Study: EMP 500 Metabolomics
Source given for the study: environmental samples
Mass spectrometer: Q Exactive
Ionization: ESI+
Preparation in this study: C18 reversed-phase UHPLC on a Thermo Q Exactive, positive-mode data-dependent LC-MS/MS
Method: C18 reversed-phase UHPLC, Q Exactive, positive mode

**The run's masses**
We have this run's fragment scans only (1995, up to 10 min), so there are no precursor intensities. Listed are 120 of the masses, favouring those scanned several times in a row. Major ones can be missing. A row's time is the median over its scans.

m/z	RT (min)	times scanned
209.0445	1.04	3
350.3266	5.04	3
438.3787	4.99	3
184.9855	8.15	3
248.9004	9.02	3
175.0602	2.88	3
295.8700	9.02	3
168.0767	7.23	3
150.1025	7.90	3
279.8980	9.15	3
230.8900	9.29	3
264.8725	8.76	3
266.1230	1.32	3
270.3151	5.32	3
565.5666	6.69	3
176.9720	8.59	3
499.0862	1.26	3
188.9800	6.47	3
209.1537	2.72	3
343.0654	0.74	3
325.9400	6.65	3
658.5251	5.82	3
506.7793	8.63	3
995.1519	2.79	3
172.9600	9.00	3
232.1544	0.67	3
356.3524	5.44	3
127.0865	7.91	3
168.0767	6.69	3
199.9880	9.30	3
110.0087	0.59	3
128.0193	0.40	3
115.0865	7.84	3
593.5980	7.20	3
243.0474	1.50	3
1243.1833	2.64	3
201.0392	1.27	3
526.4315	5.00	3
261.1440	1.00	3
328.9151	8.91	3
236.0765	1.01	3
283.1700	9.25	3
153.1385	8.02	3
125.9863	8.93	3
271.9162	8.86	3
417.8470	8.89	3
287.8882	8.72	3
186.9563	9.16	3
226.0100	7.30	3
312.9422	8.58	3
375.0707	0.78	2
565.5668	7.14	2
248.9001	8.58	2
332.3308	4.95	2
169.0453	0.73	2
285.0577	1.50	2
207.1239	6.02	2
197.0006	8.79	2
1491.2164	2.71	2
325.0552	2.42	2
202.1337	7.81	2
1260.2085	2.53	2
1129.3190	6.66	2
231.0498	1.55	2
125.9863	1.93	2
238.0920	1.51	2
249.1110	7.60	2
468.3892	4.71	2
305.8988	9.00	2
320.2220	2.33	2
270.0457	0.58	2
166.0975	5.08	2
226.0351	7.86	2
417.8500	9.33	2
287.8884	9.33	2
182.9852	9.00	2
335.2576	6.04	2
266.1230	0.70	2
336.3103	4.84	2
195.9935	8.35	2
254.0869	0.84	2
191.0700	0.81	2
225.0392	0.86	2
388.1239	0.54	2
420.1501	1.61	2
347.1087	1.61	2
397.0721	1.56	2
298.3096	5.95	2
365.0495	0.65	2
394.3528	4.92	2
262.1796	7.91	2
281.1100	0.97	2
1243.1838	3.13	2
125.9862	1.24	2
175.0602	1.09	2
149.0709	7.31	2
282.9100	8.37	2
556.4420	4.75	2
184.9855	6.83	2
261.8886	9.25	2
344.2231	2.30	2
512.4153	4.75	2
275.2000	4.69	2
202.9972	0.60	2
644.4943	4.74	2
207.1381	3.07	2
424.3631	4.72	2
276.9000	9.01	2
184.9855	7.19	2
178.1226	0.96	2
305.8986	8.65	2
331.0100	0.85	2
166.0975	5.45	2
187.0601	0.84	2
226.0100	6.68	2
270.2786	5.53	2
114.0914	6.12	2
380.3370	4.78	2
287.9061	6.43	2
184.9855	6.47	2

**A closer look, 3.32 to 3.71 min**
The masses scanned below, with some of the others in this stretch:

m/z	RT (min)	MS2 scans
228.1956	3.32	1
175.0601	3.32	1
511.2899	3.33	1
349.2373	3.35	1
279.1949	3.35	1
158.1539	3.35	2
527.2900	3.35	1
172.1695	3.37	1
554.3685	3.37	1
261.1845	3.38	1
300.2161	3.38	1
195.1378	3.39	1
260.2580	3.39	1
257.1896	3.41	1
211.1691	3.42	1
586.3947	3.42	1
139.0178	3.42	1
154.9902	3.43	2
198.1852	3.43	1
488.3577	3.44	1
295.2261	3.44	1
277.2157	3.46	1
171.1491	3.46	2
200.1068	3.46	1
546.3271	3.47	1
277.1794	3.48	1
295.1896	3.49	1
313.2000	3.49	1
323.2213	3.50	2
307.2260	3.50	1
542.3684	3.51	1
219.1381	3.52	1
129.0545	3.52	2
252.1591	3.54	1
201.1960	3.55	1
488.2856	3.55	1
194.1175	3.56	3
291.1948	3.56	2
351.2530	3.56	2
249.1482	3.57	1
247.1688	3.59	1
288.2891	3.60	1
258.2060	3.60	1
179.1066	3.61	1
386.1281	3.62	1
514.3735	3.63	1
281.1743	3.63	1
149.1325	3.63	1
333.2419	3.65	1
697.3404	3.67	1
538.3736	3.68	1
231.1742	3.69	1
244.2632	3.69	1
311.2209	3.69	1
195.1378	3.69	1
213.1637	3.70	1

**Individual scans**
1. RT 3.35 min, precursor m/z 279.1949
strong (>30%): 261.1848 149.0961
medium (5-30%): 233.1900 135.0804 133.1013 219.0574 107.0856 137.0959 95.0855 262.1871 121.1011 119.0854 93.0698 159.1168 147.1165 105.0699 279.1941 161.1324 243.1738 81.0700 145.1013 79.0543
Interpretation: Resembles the [M+H-2H2O]+ spectrum of FA 18:2;O3 (m/z 293.2111); the precursor differs by -CH2. That gives C17H27O3+. Treat the relationship as a lead only.
Peak assignments: 279.1941 = precursor; 261.1848 = C17H25O2+; 243.1738 = C17H23O+; 233.1900 = C16H25O+; 161.1324 = C12H17+; 159.1168 = C12H15+; 149.0961 = C10H13O+; 147.1165 = C11H15+; 145.1013 = C11H13+; 137.0959 = C9H13O+; 135.0804 = C9H11O+; 133.1013 = C10H13+; 121.1011 = C9H13+; 119.0854 = C9H11+; 107.0856 = C8H11+; 105.0699 = C8H9+; 95.0855 = C7H11+; 93.0698 = C7H9+; 81.0700 = C6H9+; 79.0543 = C6H7+

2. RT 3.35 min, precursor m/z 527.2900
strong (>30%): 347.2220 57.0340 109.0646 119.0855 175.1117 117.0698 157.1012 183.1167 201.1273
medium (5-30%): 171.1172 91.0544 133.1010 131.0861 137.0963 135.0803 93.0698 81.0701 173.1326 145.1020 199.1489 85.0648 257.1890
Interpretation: Fragments with one fitting formula: 173.1326 C13H17+, 171.1172 C13H15+, 157.1012 C12H13+, 145.1020 C11H13+, 133.1010 C10H13+, 131.0861 C10H11+, 119.0855 C9H11+, 117.0698 C9H9+, 93.0698 C7H9+, 91.0544 C7H7+, 81.0701 C6H9+, 57.0340 C3H5O+. Ranked ion formulas (unconfirmed): C33H39N2O4+, score 0.10.

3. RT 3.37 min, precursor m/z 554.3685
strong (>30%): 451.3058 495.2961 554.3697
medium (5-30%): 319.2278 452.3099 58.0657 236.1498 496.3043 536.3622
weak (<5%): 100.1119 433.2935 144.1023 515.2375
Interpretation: Best ion formula, uncertain: C30H52NO8+. A better scan would help confirm this.
Peak assignments: 554.3697 = precursor; 495.2961 = C27H43O8+; 451.3058 = C26H43O6+; 319.2278 = C20H31O3+; 236.1498 = C10H22NO5+; 100.1119 = C6H14N+; 58.0657 = C3H8N+

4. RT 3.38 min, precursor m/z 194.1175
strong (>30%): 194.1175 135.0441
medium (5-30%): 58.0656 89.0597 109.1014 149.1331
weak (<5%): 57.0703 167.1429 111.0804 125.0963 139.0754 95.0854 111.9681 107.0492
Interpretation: Likely formula C11H16NO2 ([M]+, ion C11H16NO2+).
Peak assignments: 194.1175 = precursor; 139.0754 = C8H11O2+; 135.0441 = C8H7O2+; 125.0963 = C8H13O+; 111.0804 = C7H11O+; 109.1014 = C8H13+; 58.0656 = C3H8N+; 57.0703 = C4H9+
Ranked candidates for C11H16NO2 [M]+: (4-carboxyphenyl)methyl-trimethylazanium, C[N+](C)(C)Cc1ccc(C(=O)O)cc1 (57%); (3-carboxyphenyl)methyl-trimethylazanium, C[N+](C)(C)Cc1cccc(C(=O)O)c1 (6%); something else (37%)

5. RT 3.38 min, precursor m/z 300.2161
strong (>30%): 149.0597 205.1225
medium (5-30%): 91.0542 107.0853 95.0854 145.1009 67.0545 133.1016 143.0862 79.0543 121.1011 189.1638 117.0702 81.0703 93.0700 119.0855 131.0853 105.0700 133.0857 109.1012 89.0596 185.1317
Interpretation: Likely formula C16H26O4 ([M+NH4]+, ion C16H30NO4+).
Peak assignments: 205.1225 = C13H17O2+; 189.1638 = C14H21+; 185.1317 = C14H17+; 149.0597 = C9H9O2+; 145.1009 = C11H13+; 143.0862 = C11H11+; 133.1016 = C10H13+; 131.0853 = C10H11+; 121.1011 = C9H13+; 119.0855 = C9H11+; 117.0702 = C9H9+; 109.1012 = C8H13+; 107.0853 = C8H11+; 105.0700 = C8H9+; 95.0854 = C7H11+; 93.0700 = C7H9+; 91.0542 = C7H7+; 81.0703 = C6H9+; 79.0543 = C6H7+; 67.0545 = C5H7+

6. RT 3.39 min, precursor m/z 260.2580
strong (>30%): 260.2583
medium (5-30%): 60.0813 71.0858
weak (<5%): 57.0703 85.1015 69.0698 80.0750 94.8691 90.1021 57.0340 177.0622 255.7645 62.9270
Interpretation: Likely formula C15H34NO2 ([M]+, ion C15H34NO2+).
Peak assignments: 260.2583 = precursor; 85.1015 = C6H13+; 71.0858 = C5H11+; 69.0698 = C5H9+; 60.0813 = C3H10N+; 57.0703 = C4H9+; 57.0340 = C3H5O+
Ranked candidates for C15H34NO2 [M]+: CCCCCCCCCOCC(O)C[N+](C)(C)C (in silico) (17%); something else (83%)

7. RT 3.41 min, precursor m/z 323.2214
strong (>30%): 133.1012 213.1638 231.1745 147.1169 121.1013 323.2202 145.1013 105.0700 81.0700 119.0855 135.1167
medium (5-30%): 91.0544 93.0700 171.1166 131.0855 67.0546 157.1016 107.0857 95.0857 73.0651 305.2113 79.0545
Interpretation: Composition C19H31O4+; not identified further.
Peak assignments: 323.2202 = precursor; 305.2113 = C19H29O3+; 231.1745 = C16H23O+; 213.1638 = C16H21+; 171.1166 = C13H15+; 157.1016 = C12H13+; 147.1169 = C11H15+; 145.1013 = C11H13+; 135.1167 = C10H15+; 133.1012 = C10H13+; 131.0855 = C10H11+; 121.1013 = C9H13+; 119.0855 = C9H11+; 107.0857 = C8H11+; 105.0700 = C8H9+; 95.0857 = C7H11+; 93.0700 = C7H9+; 91.0544 = C7H7+; 81.0700 = C6H9+; 79.0545 = C6H7+; 73.0651 = C4H9O+; 67.0546 = C5H7+

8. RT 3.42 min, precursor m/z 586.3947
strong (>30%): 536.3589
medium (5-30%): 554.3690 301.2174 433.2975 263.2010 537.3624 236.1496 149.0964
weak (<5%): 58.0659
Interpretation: Mass differences fit CH4O to 554.3690. Fragments with one fitting formula: 149.0964 C10H13O+.

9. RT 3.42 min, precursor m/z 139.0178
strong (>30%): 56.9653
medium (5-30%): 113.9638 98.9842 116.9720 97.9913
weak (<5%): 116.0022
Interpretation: Likely calcium adduct ion: CaC4H7N2O+.

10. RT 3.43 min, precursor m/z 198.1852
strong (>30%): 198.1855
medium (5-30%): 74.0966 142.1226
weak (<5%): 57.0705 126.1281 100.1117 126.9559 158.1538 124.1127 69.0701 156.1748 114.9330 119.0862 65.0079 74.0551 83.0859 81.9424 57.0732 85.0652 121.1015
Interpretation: Likely formula C12H23NO ([M+H]+, ion C12H24NO+).
Peak assignments: 198.1855 = precursor; 158.1538 = C9H20NO+; 156.1748 = C10H22N+; 142.1226 = C8H16NO+; 126.1281 = C8H16N+; 124.1127 = C8H14N+; 121.1015 = C9H13+; 100.1117 = C6H14N+; 85.0652 = C5H9O+; 83.0859 = C6H11+; 74.0966 = C4H12N+; 69.0701 = C5H9+; 57.0705 = C4H9+

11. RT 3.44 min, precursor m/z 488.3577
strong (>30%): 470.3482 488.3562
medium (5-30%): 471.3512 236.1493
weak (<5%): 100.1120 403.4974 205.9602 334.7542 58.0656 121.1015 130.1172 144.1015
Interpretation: Best ion formula, uncertain: C26H50NO7+.
Peak assignments: 488.3562 = precursor; 470.3482 = C26H48NO6+; 236.1493 = C10H22NO5+; 100.1120 = C6H14N+

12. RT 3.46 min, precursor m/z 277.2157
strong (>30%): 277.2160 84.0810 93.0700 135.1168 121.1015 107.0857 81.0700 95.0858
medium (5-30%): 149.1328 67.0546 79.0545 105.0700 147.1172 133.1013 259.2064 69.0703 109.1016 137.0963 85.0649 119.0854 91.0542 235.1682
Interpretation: Mass differences fit H2O to 259.2064, C3H6 to 235.1682. Fragments with one fitting formula: 149.1328 C11H17+, 147.1172 C11H15+, 135.1168 C10H15+, 133.1013 C10H13+, 121.1015 C9H13+, 119.0854 C9H11+, 109.1016 C8H13+, 107.0857 C8H11+, 105.0700 C8H9+, 95.0858 C7H11+, 93.0700 C7H9+, 91.0542 C7H7+, 84.0810 C5H10N+, 81.0700 C6H9+, 79.0545 C6H7+, 69.0703 C5H9+, 67.0546 C5H7+.

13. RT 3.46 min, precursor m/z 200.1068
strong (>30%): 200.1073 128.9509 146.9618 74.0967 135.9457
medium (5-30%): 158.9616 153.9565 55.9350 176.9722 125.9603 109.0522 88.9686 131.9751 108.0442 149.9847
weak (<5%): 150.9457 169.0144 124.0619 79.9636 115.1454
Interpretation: Composition C13H14NO+; not identified further. A better scan would help confirm this. Some main peaks are unassigned, so the spectrum may be mixed.

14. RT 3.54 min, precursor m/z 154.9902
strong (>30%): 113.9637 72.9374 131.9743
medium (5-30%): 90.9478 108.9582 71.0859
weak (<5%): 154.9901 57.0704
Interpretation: Reads as inorganic or metal-containing ion.

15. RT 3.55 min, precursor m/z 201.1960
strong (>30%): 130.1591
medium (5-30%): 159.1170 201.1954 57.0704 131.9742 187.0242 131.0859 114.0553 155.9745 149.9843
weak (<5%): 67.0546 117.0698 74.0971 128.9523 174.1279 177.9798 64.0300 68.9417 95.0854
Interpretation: Likely formula C11H24N2O ([M+H]+, ion C11H25N2O+).
Peak assignments: 201.1954 = precursor; 130.1591 = C8H20N+; 74.0971 = C4H12N+; 67.0546 = C5H7+; 57.0704 = C4H9+

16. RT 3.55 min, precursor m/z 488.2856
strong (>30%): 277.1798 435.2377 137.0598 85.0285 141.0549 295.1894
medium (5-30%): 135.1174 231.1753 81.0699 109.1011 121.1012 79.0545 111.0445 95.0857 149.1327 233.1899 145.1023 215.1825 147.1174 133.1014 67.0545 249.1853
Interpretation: Ranked ion formulas (unconfirmed): C24H42NO9+, score 0.66; C25H46NO4S2+, score 0.09. The first would be C24H38O9 as [M+NH4]+. Assuming C24H42NO9+: assigned product ions: 435.2377 C24H35O7+, 295.1894 C17H27O4+, 277.1798 C17H25O3+, 249.1853 C16H25O2+, 233.1899 C16H25O+, 231.1753 C16H23O+, 149.1327 C11H17+, 147.1174 C11H15+, 141.0549 C7H9O3+, 137.0598 C8H9O2+, 135.1174 C10H15+, 133.1014 C10H13+, 121.1012 C9H13+, 111.0445 C6H7O2+, 109.1011 C8H13+, 95.0857 C7H11+, 85.0285 C4H5O2+, 81.0699 C6H9+, 79.0545 C6H7+, 67.0545 C5H7+.

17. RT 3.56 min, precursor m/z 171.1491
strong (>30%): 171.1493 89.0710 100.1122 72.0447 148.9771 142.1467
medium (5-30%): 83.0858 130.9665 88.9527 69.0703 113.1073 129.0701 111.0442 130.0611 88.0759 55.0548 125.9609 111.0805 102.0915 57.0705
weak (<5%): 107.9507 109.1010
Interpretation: Likely formula C9H18N2O ([M+H]+, ion C9H19N2O+).
Peak assignments: 171.1493 = precursor; 113.1073 = C6H13N2+; 111.0805 = C7H11O+; 109.1010 = C8H13+; 102.0915 = C5H12NO+; 100.1122 = C6H14N+; 89.0710 = C3H9N2O+; 88.0759 = C4H10NO+; 83.0858 = C6H11+; 72.0447 = C3H6NO+; 69.0703 = C5H9+; 57.0705 = C4H9+; 55.0548 = C4H7+
Ranked candidates for C9H18N2O [M+H]+: 3-Cyclohexyl-1,1-dimethylurea, CN(C)C(=O)NC1CCCCC1 (32%); 1-Cyclohexyl-3-ethylurea, CCNC(=O)NC1CCCCC1 (4%); something else (64%)

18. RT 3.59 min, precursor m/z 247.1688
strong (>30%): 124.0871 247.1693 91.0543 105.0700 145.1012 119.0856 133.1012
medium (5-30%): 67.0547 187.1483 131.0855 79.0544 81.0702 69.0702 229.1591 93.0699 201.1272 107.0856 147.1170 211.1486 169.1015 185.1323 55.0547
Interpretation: Composition C16H23O2+; not identified further.
Peak assignments: 247.1693 = precursor; 229.1591 = C16H21O+; 211.1486 = C16H19+; 201.1272 = C14H17O+; 187.1483 = C14H19+; 185.1323 = C14H17+; 169.1015 = C13H13+; 147.1170 = C11H15+; 145.1012 = C11H13+; 133.1012 = C10H13+; 131.0855 = C10H11+; 119.0856 = C9H11+; 107.0856 = C8H11+; 105.0700 = C8H9+; 93.0699 = C7H9+; 91.0543 = C7H7+; 81.0702 = C6H9+; 79.0544 = C6H7+; 69.0702 = C5H9+; 67.0547 = C5H7+; 55.0547 = C4H7+

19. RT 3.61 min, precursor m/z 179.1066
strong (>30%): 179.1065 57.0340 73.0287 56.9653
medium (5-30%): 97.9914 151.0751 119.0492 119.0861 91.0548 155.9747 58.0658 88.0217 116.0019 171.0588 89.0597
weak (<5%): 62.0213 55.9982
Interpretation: Likely formula C11H14O2 ([M+H]+, ion C11H15O2+).
Peak assignments: 179.1065 = precursor; 151.0751 = C9H11O2+; 119.0861 = C9H11+; 119.0492 = C8H7O+; 91.0548 = C7H7+; 73.0287 = C3H5O2+; 57.0340 = C3H5O+
Ranked candidates for C11H14O2 [M+H]+: 1-(4-ethoxyphenyl)propan-1-one, CCOc1ccc(C(=O)CC)cc1 (10%); something else (90%)

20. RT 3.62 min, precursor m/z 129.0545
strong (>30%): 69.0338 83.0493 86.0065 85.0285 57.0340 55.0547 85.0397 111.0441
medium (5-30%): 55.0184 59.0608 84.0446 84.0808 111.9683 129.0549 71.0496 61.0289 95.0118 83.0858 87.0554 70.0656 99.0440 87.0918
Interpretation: Mass differences fit H2O to 111.0441, CH2O2 to 83.0493, C2H4O2 to 69.0338, C2H2O3 to 55.0547. Fragments with one fitting formula: 87.0554 C3H7N2O+, 85.0397 C3H5N2O+, 85.0285 C4H5O2+, 84.0446 C4H6NO+, 71.0496 C4H7O+, 69.0338 C4H5O+, 61.0289 C2H5O2+, 59.0608 C2H7N2+, 57.0340 C3H5O+, 55.0547 C4H7+, 55.0184 C3H3O+.

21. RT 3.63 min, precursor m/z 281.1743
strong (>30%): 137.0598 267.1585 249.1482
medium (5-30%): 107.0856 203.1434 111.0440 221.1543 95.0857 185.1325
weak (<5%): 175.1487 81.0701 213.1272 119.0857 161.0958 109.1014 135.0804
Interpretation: Likely formula C16H24O4 ([M+H]+, ion C16H25O4+).
Peak assignments: 267.1585 = C15H23O4+; 249.1482 = C15H21O3+; 221.1543 = C14H21O2+; 213.1272 = C15H17O+; 203.1434 = C14H19O+; 185.1325 = C14H17+; 175.1487 = C13H19+; 137.0598 = C8H9O2+; 111.0440 = C6H7O2+; 107.0856 = C8H11+; 95.0857 = C7H11+; 81.0701 = C6H9+

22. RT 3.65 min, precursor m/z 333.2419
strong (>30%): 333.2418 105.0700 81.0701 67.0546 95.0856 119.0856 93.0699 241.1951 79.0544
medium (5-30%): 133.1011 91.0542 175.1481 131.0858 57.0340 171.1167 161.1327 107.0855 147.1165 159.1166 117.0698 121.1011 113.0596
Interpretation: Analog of Dihydrotestosterone (CC12CCC3C(CCC4CC(=O)CCC43C)C1CCC2O); mass difference +42.0106, +C2H2O. So [M+H]+ of C21H32O3. The link is tentative.
Peak assignments: 333.2418 = precursor; 171.1167 = C13H15+; 161.1327 = C12H17+; 159.1166 = C12H15+; 147.1165 = C11H15+; 133.1011 = C10H13+; 131.0858 = C10H11+; 121.1011 = C9H13+; 119.0856 = C9H11+; 117.0698 = C9H9+; 113.0596 = C6H9O2+; 107.0855 = C8H11+; 105.0700 = C8H9+; 95.0856 = C7H11+; 93.0699 = C7H9+; 91.0542 = C7H7+; 81.0701 = C6H9+; 79.0544 = C6H7+; 67.0546 = C5H7+

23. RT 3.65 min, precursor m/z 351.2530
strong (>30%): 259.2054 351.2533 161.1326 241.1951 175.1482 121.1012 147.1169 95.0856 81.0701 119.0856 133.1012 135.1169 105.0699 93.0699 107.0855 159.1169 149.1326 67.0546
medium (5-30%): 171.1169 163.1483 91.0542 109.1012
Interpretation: Composition C21H35O4+; not identified further.
Peak assignments: 351.2533 = precursor; 259.2054 = C18H27O+; 241.1951 = C18H25+; 175.1482 = C13H19+; 171.1169 = C13H15+; 163.1483 = C12H19+; 161.1326 = C12H17+; 159.1169 = C12H15+; 149.1326 = C11H17+; 147.1169 = C11H15+; 135.1169 = C10H15+; 133.1012 = C10H13+; 121.1012 = C9H13+; 119.0856 = C9H11+; 109.1012 = C8H13+; 107.0855 = C8H11+; 105.0699 = C8H9+; 95.0856 = C7H11+; 93.0699 = C7H9+; 91.0542 = C7H7+; 81.0701 = C6H9+; 67.0546 = C5H7+

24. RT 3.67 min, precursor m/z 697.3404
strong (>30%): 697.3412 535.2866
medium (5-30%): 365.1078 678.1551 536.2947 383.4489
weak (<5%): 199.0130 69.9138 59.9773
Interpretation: Best ion formula, uncertain: C33H54NaO14+. A better scan would help confirm this.
Peak assignments: 697.3412 = precursor; 536.2947 = C27H45NaO9+•; 535.2866 = C27H44NaO9+

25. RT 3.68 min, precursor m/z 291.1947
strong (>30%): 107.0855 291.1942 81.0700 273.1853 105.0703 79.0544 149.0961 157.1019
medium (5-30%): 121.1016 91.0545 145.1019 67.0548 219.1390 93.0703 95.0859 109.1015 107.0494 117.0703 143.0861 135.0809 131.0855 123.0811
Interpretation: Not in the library, but it fragments like FA 18:4;O offset by -2.0157 = -H2. That gives C18H26O3 ([M+H]+). Probably two fewer hydrogens (one more ring or double bond); the site is not known. Treat the relationship as a lead only.
Peak assignments: 291.1942 = precursor; 273.1853 = C18H25O2+; 157.1019 = C12H13+; 149.0961 = C10H13O+; 145.1019 = C11H13+; 143.0861 = C11H11+; 135.0809 = C9H11O+; 131.0855 = C10H11+; 123.0811 = C8H11O+; 121.1016 = C9H13+; 117.0703 = C9H9+; 109.1015 = C8H13+; 107.0855 = C8H11+; 107.0494 = C7H7O+; 105.0703 = C8H9+; 95.0859 = C7H11+; 93.0703 = C7H9+; 91.0545 = C7H7+; 81.0700 = C6H9+; 79.0544 = C6H7+; 67.0548 = C5H7+

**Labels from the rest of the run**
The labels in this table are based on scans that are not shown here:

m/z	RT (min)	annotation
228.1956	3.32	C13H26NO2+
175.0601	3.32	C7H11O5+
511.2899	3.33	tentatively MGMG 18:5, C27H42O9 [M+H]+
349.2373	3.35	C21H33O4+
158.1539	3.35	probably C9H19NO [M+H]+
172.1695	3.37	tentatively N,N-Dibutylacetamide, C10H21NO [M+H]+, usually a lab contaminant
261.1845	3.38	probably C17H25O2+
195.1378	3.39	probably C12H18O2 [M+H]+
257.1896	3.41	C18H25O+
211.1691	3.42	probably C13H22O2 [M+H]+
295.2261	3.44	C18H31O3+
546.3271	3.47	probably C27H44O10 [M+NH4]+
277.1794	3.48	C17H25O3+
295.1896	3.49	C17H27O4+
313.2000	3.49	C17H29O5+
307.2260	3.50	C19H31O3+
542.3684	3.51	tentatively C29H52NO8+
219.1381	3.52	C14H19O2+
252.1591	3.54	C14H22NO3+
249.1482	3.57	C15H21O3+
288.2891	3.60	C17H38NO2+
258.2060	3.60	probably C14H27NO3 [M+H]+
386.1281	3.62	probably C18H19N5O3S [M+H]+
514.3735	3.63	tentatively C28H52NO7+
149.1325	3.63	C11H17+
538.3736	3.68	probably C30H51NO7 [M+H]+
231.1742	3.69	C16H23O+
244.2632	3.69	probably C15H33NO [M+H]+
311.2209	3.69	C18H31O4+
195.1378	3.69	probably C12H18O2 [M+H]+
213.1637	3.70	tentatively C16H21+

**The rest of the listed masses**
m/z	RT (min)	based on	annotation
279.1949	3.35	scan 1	C17H27O3+
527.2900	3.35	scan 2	no label
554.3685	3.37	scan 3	tentatively C30H52NO8+
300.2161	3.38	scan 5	probably C16H26O4 [M+NH4]+
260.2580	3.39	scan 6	probably C15H34NO2 [M]+
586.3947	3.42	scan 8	no label
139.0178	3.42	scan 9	probably a calcium adduct ion
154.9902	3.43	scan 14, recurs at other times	probably an inorganic or metal-containing ion (perhaps background, or a peak's tail)
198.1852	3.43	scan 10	probably C12H23NO [M+H]+
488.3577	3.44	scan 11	tentatively C26H50NO7+
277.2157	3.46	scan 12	no label
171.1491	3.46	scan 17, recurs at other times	probably C9H18N2O [M+H]+ (perhaps background, or a peak's tail)
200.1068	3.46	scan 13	probably C13H14NO+ (the spectrum may be mixed)
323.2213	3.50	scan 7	C19H31O4+
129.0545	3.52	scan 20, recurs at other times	no label (perhaps background, or a peak's tail)
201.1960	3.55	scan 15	probably C11H24N2O [M+H]+
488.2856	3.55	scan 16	no label
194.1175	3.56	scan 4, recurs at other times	probably C11H16NO2 [M]+ (perhaps background, or a peak's tail)
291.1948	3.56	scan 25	probably C18H26O3 [M+H]+
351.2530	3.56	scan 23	C21H35O4+
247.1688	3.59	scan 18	C16H23O2+
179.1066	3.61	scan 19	probably C11H14O2 [M+H]+
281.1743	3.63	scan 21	probably C16H24O4 [M+H]+
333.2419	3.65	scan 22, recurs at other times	probably C21H32O3 [M+H]+ (perhaps background, or a peak's tail)
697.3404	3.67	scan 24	tentatively C33H54NaO14+